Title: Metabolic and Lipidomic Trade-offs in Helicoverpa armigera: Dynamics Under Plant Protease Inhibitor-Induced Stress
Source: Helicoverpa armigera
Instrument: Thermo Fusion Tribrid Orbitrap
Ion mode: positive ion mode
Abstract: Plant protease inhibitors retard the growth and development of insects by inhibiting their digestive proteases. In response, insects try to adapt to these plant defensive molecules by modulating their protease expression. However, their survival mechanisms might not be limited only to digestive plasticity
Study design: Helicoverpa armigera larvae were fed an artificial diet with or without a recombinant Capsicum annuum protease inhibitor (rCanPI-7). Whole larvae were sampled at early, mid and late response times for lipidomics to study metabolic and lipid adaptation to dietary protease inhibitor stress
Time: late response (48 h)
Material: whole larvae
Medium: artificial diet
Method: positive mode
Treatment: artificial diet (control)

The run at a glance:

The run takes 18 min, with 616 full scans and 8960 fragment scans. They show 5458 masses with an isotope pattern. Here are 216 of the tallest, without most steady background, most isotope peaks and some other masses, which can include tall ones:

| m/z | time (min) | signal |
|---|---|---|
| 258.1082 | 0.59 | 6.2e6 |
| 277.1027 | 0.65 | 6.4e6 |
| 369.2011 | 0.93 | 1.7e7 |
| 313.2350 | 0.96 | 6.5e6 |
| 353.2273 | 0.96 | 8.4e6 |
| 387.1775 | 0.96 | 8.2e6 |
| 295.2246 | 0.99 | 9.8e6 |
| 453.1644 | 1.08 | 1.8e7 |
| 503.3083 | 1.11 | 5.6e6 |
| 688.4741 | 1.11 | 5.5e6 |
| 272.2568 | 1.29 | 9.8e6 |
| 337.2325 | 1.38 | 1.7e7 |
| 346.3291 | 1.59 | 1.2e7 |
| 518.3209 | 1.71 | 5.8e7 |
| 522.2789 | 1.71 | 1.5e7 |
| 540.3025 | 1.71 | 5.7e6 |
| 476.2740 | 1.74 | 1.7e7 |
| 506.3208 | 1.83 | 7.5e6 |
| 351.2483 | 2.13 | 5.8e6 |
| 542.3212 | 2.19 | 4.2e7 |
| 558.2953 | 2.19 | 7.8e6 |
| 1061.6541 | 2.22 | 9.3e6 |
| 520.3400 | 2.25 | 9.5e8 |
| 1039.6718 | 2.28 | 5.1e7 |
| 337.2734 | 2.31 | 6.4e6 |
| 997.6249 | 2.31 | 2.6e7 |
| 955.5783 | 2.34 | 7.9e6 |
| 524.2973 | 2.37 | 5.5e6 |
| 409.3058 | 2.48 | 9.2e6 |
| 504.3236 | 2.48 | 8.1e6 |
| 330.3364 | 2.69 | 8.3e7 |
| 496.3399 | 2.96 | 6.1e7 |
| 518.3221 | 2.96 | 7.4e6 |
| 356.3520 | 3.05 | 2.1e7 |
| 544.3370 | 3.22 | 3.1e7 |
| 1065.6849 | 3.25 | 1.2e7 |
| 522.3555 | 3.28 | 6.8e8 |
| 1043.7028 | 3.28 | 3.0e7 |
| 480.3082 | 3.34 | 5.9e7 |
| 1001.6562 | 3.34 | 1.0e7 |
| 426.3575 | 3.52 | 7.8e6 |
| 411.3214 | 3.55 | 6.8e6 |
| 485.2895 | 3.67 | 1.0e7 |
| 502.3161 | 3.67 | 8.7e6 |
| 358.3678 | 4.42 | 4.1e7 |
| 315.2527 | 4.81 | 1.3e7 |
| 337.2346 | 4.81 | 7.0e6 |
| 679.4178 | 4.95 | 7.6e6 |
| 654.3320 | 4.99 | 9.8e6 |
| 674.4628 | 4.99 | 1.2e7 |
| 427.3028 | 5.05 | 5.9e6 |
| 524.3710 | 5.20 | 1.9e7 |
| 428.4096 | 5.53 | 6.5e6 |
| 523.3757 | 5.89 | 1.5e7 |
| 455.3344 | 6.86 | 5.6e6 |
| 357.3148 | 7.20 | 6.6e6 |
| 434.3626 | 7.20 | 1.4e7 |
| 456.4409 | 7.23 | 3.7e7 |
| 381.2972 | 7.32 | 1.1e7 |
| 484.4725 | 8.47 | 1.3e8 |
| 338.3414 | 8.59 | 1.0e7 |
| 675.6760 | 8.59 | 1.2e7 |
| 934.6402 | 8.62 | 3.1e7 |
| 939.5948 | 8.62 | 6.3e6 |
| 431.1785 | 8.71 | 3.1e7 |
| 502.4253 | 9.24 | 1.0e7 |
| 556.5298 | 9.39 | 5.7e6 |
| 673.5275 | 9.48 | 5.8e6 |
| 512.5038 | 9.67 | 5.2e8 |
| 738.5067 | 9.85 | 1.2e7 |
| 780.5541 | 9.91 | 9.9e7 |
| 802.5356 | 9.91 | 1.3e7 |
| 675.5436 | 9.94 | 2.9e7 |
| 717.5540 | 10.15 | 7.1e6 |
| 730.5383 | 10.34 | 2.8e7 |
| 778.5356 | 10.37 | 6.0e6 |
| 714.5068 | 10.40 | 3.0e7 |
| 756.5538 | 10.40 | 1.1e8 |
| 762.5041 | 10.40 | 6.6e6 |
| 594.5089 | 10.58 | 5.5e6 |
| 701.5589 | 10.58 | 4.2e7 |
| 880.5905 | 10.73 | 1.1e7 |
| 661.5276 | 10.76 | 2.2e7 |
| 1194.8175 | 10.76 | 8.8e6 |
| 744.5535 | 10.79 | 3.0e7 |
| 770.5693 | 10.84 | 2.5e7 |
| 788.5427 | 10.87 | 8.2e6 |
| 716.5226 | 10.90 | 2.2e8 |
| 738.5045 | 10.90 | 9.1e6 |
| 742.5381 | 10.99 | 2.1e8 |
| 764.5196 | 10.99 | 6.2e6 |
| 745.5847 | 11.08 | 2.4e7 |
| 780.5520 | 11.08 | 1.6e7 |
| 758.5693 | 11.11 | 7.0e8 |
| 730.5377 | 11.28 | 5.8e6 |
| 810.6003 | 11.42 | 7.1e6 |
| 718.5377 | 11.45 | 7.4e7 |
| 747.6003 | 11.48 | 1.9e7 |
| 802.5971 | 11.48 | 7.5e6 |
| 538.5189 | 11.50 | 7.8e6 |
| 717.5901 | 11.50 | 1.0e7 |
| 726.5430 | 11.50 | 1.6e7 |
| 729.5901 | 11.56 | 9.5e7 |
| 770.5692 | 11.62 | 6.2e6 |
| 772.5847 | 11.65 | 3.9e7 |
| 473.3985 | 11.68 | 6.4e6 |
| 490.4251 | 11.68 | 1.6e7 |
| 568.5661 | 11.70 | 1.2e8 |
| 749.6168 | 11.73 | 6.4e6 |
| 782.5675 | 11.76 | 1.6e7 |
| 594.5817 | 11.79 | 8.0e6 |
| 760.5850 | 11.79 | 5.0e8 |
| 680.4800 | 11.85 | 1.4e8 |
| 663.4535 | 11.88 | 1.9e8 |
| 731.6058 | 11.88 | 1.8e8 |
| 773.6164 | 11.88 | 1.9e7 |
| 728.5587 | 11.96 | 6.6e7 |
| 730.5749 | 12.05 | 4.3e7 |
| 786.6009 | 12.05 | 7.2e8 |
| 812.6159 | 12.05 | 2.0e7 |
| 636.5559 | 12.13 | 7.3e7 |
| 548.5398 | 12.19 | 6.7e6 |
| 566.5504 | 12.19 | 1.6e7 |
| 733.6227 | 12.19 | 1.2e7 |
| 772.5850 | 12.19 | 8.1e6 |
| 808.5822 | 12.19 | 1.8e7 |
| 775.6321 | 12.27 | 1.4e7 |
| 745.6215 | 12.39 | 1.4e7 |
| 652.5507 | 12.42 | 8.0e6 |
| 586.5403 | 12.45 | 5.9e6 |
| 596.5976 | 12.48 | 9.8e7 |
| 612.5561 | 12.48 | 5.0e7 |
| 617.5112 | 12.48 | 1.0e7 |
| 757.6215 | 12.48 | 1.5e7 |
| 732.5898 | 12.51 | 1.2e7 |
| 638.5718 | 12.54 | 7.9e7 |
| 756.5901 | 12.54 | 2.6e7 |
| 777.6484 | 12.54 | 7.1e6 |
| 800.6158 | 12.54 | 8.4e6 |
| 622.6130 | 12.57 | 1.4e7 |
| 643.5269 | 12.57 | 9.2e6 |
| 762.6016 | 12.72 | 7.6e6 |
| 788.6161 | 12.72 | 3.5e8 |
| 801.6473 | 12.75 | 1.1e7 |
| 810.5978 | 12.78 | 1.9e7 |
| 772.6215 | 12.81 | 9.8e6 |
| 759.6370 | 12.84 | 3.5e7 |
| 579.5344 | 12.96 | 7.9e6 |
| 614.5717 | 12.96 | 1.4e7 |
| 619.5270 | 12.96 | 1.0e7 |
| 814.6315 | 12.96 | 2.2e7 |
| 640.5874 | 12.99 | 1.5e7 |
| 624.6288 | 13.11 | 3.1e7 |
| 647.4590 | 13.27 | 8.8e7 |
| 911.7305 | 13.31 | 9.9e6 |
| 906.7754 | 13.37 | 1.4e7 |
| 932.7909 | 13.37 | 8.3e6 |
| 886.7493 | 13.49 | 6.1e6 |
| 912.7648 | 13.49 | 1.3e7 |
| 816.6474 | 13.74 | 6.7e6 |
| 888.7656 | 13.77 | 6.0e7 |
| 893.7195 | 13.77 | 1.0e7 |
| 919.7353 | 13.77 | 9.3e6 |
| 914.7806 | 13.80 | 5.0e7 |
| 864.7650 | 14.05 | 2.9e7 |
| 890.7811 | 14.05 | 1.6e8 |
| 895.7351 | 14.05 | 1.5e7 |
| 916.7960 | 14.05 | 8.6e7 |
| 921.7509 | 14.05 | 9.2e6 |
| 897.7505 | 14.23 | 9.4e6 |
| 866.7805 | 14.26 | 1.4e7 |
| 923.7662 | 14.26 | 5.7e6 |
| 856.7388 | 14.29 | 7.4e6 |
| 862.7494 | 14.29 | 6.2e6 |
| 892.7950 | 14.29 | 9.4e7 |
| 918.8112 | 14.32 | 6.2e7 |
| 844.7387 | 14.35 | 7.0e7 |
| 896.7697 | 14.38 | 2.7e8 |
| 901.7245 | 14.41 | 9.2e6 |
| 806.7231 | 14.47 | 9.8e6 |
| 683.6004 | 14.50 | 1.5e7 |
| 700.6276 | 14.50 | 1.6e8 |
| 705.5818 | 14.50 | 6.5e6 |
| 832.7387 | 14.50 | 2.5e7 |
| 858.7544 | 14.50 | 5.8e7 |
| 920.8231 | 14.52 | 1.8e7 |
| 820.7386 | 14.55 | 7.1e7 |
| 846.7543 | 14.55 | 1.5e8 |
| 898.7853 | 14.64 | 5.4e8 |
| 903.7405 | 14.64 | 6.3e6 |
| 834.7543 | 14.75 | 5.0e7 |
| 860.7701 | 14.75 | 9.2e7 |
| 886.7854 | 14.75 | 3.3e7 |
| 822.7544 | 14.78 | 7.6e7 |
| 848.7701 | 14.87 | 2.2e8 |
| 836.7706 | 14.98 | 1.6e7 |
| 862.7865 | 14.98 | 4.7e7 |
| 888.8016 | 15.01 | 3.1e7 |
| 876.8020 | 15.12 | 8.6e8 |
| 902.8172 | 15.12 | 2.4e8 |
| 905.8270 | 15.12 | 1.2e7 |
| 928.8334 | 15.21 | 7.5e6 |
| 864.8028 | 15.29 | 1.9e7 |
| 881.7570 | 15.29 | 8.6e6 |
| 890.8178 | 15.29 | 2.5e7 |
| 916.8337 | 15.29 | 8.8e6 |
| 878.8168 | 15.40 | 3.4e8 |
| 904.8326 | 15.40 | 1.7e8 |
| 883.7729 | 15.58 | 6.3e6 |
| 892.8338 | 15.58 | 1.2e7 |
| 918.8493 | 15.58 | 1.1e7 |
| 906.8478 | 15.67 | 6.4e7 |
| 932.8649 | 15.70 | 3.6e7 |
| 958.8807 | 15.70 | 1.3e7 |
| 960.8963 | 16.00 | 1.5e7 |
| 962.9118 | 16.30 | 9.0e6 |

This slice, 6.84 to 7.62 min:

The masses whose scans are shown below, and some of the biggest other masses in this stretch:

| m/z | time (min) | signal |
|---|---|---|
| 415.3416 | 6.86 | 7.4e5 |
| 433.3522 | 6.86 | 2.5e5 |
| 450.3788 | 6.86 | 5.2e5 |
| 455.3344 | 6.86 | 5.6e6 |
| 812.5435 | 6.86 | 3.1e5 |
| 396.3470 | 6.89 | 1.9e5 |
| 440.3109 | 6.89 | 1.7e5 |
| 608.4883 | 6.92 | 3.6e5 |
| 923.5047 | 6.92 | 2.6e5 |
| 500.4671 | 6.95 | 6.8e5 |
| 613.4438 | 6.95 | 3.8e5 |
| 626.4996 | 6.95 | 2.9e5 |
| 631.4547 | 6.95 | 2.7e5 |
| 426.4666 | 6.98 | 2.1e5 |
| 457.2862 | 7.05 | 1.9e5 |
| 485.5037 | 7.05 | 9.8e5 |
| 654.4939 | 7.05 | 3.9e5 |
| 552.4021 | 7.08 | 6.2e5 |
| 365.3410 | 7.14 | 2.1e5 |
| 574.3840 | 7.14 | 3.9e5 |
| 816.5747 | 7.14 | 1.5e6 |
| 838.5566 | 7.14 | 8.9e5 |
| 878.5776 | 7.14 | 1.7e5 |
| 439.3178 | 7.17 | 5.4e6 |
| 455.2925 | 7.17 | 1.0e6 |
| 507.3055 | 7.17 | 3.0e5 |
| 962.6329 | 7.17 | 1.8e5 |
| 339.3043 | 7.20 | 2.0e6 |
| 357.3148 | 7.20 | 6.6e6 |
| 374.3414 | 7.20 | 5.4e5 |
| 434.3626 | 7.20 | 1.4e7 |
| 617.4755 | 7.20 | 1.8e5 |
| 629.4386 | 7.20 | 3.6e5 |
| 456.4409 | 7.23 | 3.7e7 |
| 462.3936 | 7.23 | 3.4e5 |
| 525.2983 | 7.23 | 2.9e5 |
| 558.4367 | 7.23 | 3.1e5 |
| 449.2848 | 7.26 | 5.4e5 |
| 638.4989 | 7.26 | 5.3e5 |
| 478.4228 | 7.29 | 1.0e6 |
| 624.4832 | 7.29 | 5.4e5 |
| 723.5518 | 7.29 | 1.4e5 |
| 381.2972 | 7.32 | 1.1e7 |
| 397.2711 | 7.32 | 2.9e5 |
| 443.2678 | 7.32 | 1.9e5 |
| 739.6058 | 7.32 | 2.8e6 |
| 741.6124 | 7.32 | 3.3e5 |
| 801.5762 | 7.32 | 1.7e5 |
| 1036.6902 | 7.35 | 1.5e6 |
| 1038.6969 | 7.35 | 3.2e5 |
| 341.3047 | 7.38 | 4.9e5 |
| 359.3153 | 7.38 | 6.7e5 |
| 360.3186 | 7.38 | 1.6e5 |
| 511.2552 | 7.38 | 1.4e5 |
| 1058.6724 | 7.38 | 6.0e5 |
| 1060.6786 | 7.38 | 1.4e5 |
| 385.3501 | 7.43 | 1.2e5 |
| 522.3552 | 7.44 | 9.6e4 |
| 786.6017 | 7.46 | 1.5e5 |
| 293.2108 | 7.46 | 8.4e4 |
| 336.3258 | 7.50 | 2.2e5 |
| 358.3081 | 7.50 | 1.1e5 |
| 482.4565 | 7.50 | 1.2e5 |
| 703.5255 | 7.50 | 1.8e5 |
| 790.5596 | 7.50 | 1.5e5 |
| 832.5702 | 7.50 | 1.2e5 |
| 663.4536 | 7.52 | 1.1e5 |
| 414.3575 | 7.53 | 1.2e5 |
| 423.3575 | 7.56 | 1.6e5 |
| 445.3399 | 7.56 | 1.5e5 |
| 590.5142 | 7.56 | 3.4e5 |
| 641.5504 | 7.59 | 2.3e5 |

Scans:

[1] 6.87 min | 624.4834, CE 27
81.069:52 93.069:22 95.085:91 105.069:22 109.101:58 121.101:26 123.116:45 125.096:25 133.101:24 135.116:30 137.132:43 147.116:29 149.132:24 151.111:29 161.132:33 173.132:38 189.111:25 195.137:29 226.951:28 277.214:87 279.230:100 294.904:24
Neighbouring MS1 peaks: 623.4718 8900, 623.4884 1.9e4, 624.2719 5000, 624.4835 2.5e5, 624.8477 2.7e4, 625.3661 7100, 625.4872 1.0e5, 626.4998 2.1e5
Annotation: Ion formula probably C36H66NO7+. (p = 0.69).
Possible structures for C36H62O7 [M+NH4]+ (probability):
- CCCCCC1OC1CC=CCCCCCCCC(=O)OOOC(=O)CCCCCCCC=CCC1OC1CCCCC (in silico) 0.12
- something else 0.88

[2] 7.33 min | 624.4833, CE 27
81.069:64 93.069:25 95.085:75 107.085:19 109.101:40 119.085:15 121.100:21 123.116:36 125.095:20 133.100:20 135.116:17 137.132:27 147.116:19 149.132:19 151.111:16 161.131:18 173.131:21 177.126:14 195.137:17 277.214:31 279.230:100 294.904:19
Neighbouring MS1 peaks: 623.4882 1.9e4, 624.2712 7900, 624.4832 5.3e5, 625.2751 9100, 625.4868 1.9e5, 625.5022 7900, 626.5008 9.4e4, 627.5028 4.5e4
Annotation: Fragment formulas: 279.230 C18H31O2+, 95.085 C7H11+, 81.069 C6H9+. Ion formula probably C36H66NO7+. (p = 0.69).
Possible structures for C36H62O7 [M+NH4]+ (probability):
- CCCCCC1OC1CC=CCCCCCCCC(=O)OOOC(=O)CCCCCCCC=CCC1OC1CCCCC (in silico) 0.12
- something else 0.88

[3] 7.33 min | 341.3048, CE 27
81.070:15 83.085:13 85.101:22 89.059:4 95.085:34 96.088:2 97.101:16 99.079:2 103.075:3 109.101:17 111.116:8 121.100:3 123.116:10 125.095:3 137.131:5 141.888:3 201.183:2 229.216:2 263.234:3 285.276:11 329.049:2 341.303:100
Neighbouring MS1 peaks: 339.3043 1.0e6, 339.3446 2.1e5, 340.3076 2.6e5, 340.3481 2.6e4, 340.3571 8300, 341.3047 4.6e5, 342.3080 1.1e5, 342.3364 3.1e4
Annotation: Peaks explained: 109.101 C8H13+, 95.085 C7H11+, 85.101 C6H13+. Composition C21H41O3+; not identified further. (p = 1.00)

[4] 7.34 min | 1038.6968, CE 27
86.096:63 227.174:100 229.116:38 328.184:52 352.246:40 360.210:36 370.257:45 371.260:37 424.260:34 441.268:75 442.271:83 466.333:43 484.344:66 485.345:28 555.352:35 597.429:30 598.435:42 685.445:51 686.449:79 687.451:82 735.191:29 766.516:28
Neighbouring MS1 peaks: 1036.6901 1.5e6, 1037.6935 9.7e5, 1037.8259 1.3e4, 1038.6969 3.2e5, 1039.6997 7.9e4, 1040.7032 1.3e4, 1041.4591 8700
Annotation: [M+H]+ of C53H93N7O13; a weak lead is [Ile7]-surfactin, CCC(C)C1NC(=O)C(CC(C)C)NC(=O)C(CC(=O)O)NC(=O)C(C(C)C)NC(=O)C(CC(C)C)NC(=O)C(CC(C)C)NC(=O)C(CCC(=O)O)NC(=O)CC(CCCCCCCCCC(C)C)OC1=O or something close to it. The selected precursor is its M+2 isotope peak. (p = 0.52)

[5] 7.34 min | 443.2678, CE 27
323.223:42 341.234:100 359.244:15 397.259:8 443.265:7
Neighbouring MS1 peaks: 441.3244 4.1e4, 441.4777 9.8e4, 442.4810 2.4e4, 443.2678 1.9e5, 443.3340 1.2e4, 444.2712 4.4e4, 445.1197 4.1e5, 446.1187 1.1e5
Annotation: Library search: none. Candidate ion formulas, none certain: C22H40N2O5P+ 0.10.

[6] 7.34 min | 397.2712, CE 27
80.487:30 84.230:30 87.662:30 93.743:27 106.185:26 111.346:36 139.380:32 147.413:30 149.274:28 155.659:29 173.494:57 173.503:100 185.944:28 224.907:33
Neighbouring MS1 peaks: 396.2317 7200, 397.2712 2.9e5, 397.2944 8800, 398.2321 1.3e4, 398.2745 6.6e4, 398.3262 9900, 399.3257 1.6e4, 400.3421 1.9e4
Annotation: Composition C21H42KO4+; not identified further. Another ion of the same compound would help confirm this. Some main peaks are unassigned, so the spectrum may be mixed.

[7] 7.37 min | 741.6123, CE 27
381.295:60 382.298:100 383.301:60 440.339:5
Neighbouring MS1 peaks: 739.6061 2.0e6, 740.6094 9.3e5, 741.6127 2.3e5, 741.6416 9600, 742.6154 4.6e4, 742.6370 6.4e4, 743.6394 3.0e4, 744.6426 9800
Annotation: Ion formula probably C42H84NaO8+. The selected precursor is its M+2 isotope peak.

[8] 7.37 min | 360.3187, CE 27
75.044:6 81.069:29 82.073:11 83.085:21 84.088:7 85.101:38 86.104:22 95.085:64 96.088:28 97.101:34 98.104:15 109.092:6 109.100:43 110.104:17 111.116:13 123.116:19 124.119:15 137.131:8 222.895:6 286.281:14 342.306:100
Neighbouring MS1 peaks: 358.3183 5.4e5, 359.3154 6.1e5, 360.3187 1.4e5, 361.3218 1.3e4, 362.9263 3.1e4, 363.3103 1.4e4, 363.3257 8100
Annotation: Composition C21H43O4+; not identified further. The selected precursor is its M+1 isotope peak. (p = 0.98)

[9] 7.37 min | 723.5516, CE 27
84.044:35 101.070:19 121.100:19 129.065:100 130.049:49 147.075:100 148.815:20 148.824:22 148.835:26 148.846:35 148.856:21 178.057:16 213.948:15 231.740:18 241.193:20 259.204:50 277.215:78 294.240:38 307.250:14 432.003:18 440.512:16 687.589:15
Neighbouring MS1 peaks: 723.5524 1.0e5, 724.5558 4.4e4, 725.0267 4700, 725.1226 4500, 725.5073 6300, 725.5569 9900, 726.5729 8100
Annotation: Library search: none. Candidate ion formulas, none certain: C41H75N2O8+ 0.41. By mass alone: 147.075 C5H11N2O3+, 130.049 C5H8NO3+, 129.065 C5H9N2O2+, 121.100 C9H13+, 84.044 C4H6NO+.

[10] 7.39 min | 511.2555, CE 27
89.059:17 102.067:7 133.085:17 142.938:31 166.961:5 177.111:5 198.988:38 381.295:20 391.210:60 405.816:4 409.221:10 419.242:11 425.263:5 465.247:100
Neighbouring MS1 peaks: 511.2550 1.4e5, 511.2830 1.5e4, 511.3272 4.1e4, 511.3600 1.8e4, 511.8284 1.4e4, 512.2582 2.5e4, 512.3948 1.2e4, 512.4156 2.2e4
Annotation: Ion formula probably C27H35N4O6+. The call may need more than this one scan. (p = 0.54)

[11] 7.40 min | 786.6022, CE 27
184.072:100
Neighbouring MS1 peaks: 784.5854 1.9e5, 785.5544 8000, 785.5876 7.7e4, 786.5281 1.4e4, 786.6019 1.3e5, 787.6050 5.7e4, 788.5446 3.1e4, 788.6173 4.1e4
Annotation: phosphatidylcholine; PC 36:2; C44H84NO8P; [M+H]+.

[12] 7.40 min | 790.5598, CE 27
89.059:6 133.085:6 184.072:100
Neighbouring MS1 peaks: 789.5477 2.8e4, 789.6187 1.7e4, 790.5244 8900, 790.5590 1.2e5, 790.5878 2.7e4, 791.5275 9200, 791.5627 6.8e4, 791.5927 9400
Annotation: C42H81NO10P+; most likely C42H80NO10P as [M+H]+. No structure assigned. (p = 0.92) Likely class: Glycerophospholipids.

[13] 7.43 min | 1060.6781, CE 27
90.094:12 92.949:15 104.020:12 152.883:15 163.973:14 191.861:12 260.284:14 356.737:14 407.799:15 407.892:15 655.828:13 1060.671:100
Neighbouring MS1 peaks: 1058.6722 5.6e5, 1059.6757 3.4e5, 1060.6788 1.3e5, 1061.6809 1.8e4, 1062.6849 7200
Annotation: Ion formula probably C53H93N7NaO13+. The selected precursor is its M+2 isotope peak.

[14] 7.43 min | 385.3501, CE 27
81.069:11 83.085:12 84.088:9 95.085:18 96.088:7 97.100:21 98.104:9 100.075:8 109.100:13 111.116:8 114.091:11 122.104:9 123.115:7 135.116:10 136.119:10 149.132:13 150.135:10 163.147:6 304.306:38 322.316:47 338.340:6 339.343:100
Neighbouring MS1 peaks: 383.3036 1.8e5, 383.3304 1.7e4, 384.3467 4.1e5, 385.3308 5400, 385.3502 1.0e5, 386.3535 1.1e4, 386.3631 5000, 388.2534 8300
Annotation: Composition C23H46NO3+; not identified further. The selected precursor is its M+1 isotope peak.

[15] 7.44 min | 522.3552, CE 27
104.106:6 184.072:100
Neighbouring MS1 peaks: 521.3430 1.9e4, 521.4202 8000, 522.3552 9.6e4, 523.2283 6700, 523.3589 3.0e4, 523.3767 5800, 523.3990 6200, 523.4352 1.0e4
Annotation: Lipid: LPC 18:1 (C26H52NO7P, [M+H]+).

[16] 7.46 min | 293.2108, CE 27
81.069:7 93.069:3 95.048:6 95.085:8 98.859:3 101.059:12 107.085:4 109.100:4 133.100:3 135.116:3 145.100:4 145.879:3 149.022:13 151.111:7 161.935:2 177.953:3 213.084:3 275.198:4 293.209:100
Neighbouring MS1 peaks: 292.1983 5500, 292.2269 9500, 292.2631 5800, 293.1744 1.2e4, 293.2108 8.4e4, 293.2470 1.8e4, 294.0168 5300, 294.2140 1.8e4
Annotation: Composition C18H29O3+; not identified further. (p = 0.99)

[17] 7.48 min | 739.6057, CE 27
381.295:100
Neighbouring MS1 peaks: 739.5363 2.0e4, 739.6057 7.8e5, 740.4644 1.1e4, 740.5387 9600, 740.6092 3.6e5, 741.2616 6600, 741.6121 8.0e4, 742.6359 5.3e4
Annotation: Appears at about the same time as scan 6, and the two masses fit one molecule, C21H42O4, as [M+K]+ there and [2M+Na]+ here. The ion is then C42H84NaO8+.

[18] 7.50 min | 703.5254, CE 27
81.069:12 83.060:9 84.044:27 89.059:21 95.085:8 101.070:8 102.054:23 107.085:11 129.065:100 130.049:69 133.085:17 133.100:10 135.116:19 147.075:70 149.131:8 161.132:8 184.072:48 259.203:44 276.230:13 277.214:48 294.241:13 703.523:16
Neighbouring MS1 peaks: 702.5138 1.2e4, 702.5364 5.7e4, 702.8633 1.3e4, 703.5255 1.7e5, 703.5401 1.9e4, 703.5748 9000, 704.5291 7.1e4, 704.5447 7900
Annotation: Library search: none. Formula: undetermined. By mass alone: 147.075 C5H11N2O3+, 130.049 C5H8NO3+, 129.065 C5H9N2O2+, 102.054 C4H8NO2+, 84.044 C4H6NO+.

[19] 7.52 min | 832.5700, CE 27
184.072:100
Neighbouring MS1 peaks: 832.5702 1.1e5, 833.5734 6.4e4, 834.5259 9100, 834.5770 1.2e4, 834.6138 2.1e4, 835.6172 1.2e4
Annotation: Ion formula probably C44H83NO11P+. (p = 0.72).
Possible structures for C44H82NO11P [M+H]+ (probability):
- p-isopgf2-pc, CCCCCCCCCCCCCCCC(=O)OCC(COP(=O)([O-])OCC[N+](C)(C)C)OC(=O)CCCC=CCC1C(O)CC(O)C1C=CC(O)CCCCC 0.08
- CCCCCCCCCCCCCCCC(=O)OC(COC(=O)CCCCCCC1C(O)CC(=O)C1C=CC(O)CCCCC)COP(=O)([O-])OCC[N+](C)(C)C 0.03
- something else 0.89

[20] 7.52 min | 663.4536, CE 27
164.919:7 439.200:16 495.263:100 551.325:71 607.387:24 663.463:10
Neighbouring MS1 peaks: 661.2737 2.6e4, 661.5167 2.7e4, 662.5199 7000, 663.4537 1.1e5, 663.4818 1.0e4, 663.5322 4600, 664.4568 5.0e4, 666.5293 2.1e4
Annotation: [M+H]+ of C42H63O4P; probably Tris(2,4-di-tert-butylphenyl)phosphate, CC(C)(C)c1ccc(OP(=O)(Oc2ccc(C(C)(C)C)cc2C(C)(C)C)Oc2ccc(C(C)(C)C)cc2C(C)(C)C)c(C(C)(C)C)c1 or a near isomer. (p = 0.74).
Possible structures for C42H63O4P [M+H]+ (probability):
- Tris(2,4-di-tert-butylphenyl)phosphate, CC(C)(C)c1ccc(OP(=O)(Oc2ccc(C(C)(C)C)cc2C(C)(C)C)Oc2ccc(C(C)(C)C)cc2C(C)(C)C)c(C(C)(C)C)c1 0.39
- tris(3,5-ditert-butylphenyl) phosphate, CC(C)(C)c1cc(OP(=O)(Oc2cc(C(C)(C)C)cc(C(C)(C)C)c2)Oc2cc(C(C)(C)C)cc(C(C)(C)C)c2)cc(C(C)(C)C)c1 0.04
- something else 0.57

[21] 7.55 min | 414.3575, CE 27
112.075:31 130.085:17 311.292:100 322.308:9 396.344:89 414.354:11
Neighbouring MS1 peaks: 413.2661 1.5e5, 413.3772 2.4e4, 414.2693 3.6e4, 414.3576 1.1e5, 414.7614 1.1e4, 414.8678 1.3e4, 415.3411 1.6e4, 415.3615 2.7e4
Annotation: Composition C24H48NO4+; not identified further. (p = 0.93)

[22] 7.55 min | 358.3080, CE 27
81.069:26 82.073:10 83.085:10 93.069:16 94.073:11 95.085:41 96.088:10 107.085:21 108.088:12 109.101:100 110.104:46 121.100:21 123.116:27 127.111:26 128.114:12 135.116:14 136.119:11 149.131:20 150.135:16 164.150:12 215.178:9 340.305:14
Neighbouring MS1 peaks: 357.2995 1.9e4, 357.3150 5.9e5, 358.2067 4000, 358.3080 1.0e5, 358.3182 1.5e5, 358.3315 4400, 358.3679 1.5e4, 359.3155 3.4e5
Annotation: A weak lead: FA 22:2 amide, C22H41NO, [M+Na]+. Another ion of the same compound would help confirm this. (p = 0.55) The spectrum may be mixed.

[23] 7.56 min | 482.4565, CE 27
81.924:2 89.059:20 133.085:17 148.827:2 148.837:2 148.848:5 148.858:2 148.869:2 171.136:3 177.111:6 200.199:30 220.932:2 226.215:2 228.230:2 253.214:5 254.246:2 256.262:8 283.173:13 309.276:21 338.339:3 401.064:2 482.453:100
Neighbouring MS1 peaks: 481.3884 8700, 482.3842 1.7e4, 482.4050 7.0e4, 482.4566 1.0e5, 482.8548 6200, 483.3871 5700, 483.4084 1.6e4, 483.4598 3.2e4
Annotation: Ion formula probably C30H60NO3+. (p = 0.67)

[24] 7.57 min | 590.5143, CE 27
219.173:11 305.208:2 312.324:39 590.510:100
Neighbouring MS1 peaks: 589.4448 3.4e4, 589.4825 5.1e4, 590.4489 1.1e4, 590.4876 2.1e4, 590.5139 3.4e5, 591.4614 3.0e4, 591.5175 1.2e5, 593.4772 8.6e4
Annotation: Assigned ions: 312.324 C20H42NO+, 305.208 C19H29O3+, 219.173 C15H23O+. Formula only (level 4): ion C37H68NO4+; adduct uncertain.

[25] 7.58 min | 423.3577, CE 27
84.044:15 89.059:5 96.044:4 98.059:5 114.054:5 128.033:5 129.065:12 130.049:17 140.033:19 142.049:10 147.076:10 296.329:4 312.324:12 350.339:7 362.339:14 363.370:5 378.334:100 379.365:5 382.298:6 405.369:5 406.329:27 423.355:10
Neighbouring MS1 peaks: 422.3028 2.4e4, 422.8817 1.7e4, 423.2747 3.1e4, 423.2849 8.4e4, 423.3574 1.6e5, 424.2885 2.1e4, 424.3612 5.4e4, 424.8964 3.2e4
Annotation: Ion formula probably C25H47N2O3+. (p = 0.89) The spectrum may be mixed.

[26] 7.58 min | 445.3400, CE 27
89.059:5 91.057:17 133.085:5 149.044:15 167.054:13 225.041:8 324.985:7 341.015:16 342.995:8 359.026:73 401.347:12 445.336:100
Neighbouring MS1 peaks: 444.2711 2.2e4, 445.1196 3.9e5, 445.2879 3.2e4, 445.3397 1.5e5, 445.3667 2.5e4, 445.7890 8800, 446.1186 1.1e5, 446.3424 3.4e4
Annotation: Likely siloxane background ion. (p = 0.95) The spectrum may be mixed.

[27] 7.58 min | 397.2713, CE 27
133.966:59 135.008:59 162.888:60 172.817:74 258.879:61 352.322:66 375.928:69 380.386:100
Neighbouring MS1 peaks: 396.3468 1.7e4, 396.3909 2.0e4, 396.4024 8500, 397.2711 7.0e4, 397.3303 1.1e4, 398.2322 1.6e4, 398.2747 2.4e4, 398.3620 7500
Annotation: Composition C21H42KO4+; not identified further. Another ion of the same compound would help confirm this. Some main peaks are unassigned, so the spectrum may be mixed.

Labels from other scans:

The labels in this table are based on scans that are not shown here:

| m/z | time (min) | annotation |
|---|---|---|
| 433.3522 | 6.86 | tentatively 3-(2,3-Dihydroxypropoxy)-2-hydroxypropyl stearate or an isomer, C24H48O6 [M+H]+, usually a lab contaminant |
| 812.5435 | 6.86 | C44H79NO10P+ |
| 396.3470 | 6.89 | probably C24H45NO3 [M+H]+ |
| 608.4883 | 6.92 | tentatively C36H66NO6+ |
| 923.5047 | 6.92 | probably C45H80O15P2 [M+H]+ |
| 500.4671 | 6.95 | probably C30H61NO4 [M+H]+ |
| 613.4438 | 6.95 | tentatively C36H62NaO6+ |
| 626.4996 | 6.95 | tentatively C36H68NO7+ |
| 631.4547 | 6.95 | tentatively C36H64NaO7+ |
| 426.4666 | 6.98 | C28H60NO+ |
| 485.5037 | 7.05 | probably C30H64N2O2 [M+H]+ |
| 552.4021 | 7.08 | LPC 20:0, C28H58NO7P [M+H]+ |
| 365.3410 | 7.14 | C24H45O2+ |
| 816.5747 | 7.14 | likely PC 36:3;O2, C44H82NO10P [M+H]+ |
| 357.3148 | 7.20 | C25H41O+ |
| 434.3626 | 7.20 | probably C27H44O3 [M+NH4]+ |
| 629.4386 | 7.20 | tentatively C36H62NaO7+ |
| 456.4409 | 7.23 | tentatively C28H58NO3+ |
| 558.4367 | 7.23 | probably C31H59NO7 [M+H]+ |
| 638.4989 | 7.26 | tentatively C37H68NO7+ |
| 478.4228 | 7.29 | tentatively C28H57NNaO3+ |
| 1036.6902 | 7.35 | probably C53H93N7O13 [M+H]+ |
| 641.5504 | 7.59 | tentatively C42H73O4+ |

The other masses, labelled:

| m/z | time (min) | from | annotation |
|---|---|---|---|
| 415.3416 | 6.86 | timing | probably [M+H-H2O]+ of the molecule that gives 433.3522 (C24H48O6), usually a lab contaminant |
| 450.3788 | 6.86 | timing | probably [M+NH4]+ of the molecule that gives 433.3522 (C24H48O6), usually a lab contaminant |
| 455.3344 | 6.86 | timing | probably [M+Na]+ of the molecule that gives 433.3522 (C24H48O6), usually a lab contaminant |
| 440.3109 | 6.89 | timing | probably [M+2Na-H]+ of the molecule that gives 396.3470 (C24H45NO3) |
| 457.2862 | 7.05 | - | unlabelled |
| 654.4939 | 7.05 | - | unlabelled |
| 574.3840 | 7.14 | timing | probably [M+Na]+ of the molecule that gives 552.4021 (LPC 20:0) |
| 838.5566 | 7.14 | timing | probably [M+Na]+ of the molecule that gives 816.5747 (likely PC 36:3;O2) |
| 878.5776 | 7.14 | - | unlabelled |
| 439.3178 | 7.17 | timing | probably [M+Na]+ of the molecule that gives 434.3626 (C27H44O3) |
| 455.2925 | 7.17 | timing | probably [M+K]+ of the molecule that gives 434.3626 (C27H44O3) |
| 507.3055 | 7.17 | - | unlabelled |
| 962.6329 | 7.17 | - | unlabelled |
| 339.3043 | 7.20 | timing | probably [M+H-H2O]+ of the molecule that gives 357.3148 (C25H40O) |
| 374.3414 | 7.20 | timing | probably [M+NH4]+ of the molecule that gives 357.3148 (C25H40O) |
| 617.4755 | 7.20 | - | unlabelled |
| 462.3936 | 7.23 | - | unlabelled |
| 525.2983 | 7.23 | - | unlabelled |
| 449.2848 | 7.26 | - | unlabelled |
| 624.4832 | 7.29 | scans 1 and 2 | tentatively C36H66NO7+ |
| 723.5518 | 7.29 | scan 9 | unlabelled |
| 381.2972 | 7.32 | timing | probably [M+Na]+ of the molecule that gives 397.2711 (C21H42O4) |
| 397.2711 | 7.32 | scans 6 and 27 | probably C21H42KO4+ (the spectrum may be mixed), which with 359.3153, 381.2972 and 739.6058 fits [M+K]+ of C21H42O4 |
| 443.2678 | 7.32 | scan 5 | unlabelled |
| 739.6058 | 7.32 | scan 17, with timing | probably [2M+Na]+ of the molecule that gives 397.2711 (C21H42O4) |
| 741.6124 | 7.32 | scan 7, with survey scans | probably an isotope peak of 739.6058 |
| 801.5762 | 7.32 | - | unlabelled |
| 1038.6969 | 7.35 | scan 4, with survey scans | probably an isotope peak of 1036.6902 |
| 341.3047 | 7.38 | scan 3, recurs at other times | C21H41O3+ (perhaps background, or a peak's tail) |
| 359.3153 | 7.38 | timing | probably [M+H]+ of the molecule that gives 397.2711 (C21H42O4) |
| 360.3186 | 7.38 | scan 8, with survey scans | probably an isotope peak of 359.3153 |
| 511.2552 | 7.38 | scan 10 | tentatively C27H35N4O6+ |
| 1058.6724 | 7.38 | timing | probably [M+Na]+ of the molecule that gives 1036.6902 (C53H93N7O13) |
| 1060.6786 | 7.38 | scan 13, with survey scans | probably an isotope peak of 1058.6724 |
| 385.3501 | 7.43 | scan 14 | perhaps an isotope peak of C23H46NO3+ |
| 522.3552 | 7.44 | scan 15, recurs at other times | LPC 18:1, C26H52NO7P [M+H]+ (perhaps background, or a peak's tail) |
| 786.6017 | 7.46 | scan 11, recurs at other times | PC 36:2, C44H84NO8P [M+H]+ (perhaps background, or a peak's tail) |
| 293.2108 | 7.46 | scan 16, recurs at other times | C18H29O3+ (perhaps background, or a peak's tail) |
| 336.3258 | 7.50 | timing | probably [M+H]+ of the molecule that gives 358.3081 (tentatively FA 22:2 amide), usually a lab contaminant |
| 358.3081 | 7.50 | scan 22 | tentatively FA 22:2 amide, C22H41NO [M+Na]+ (the spectrum may be mixed), usually a lab contaminant |
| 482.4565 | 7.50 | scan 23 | tentatively C30H60NO3+ |
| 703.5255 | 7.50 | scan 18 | unlabelled |
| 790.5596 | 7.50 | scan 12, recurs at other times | probably C42H80NO10P [M+H]+ (perhaps background, or a peak's tail) |
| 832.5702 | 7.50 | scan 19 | tentatively C44H83NO11P+ |
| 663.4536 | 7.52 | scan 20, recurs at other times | likely Tris(2,4-di-tert-butylphenyl)phosphate or an isomer, C42H63O4P [M+H]+, usually a lab contaminant (perhaps background, or a peak's tail) |
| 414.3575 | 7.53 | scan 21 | C24H48NO4+ |
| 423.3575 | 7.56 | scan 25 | tentatively C25H47N2O3+ (the spectrum may be mixed) |
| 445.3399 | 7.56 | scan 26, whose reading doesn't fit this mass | unlabelled |
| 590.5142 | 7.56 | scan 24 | C37H68NO4+ |

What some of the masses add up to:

- At 6.86 min, 4 masses probably come from one molecule, tentatively 3-(2,3-Dihydroxypropoxy)-2-hydroxypropyl stearate or an isomer (C24H48O6), usually a lab contaminant: 433.3522 [M+H]+, 455.3344 [M+Na]+, 450.3788 [M+NH4]+ and 415.3416 [M+H-H2O]+.
- At 6.89 min, 2 masses probably come from one molecule, C24H45NO3: 396.3470 [M+H]+ and 440.3109 [M+2Na-H]+.
- At 7.08 min, 2 masses probably come from one molecule, LPC 20:0 (C28H58NO7P): 552.4021 [M+H]+ and 574.3840 [M+Na]+.
- At 7.14 min, 2 masses probably come from one molecule, likely PC 36:3;O2 (C44H82NO10P): 816.5747 [M+H]+ and 838.5566 [M+Na]+.
- At 7.20 min, 3 masses probably come from one molecule, C27H44O3: 434.3626 [M+NH4]+, 439.3178 [M+Na]+ and 455.2925 [M+K]+.
- At 7.20 min, 3 masses probably come from one molecule, C25H40O: 357.3148 [M+H]+, 374.3414 [M+NH4]+ and 339.3043 [M+H-H2O]+.
- At 7.32 min, 4 masses probably come from one molecule, C21H42O4: 397.2711 [M+K]+, 359.3153 [M+H]+, 381.2972 [M+Na]+ and 739.6058 [2M+Na]+.
- At 7.35 min, 2 masses probably come from one molecule, C53H93N7O13: 1036.6902 [M+H]+ and 1058.6724 [M+Na]+.
- At 7.50 min, 2 masses probably come from one molecule, tentatively FA 22:2 amide (C22H41NO), usually a lab contaminant: 358.3081 [M+Na]+ and 336.3258 [M+H]+.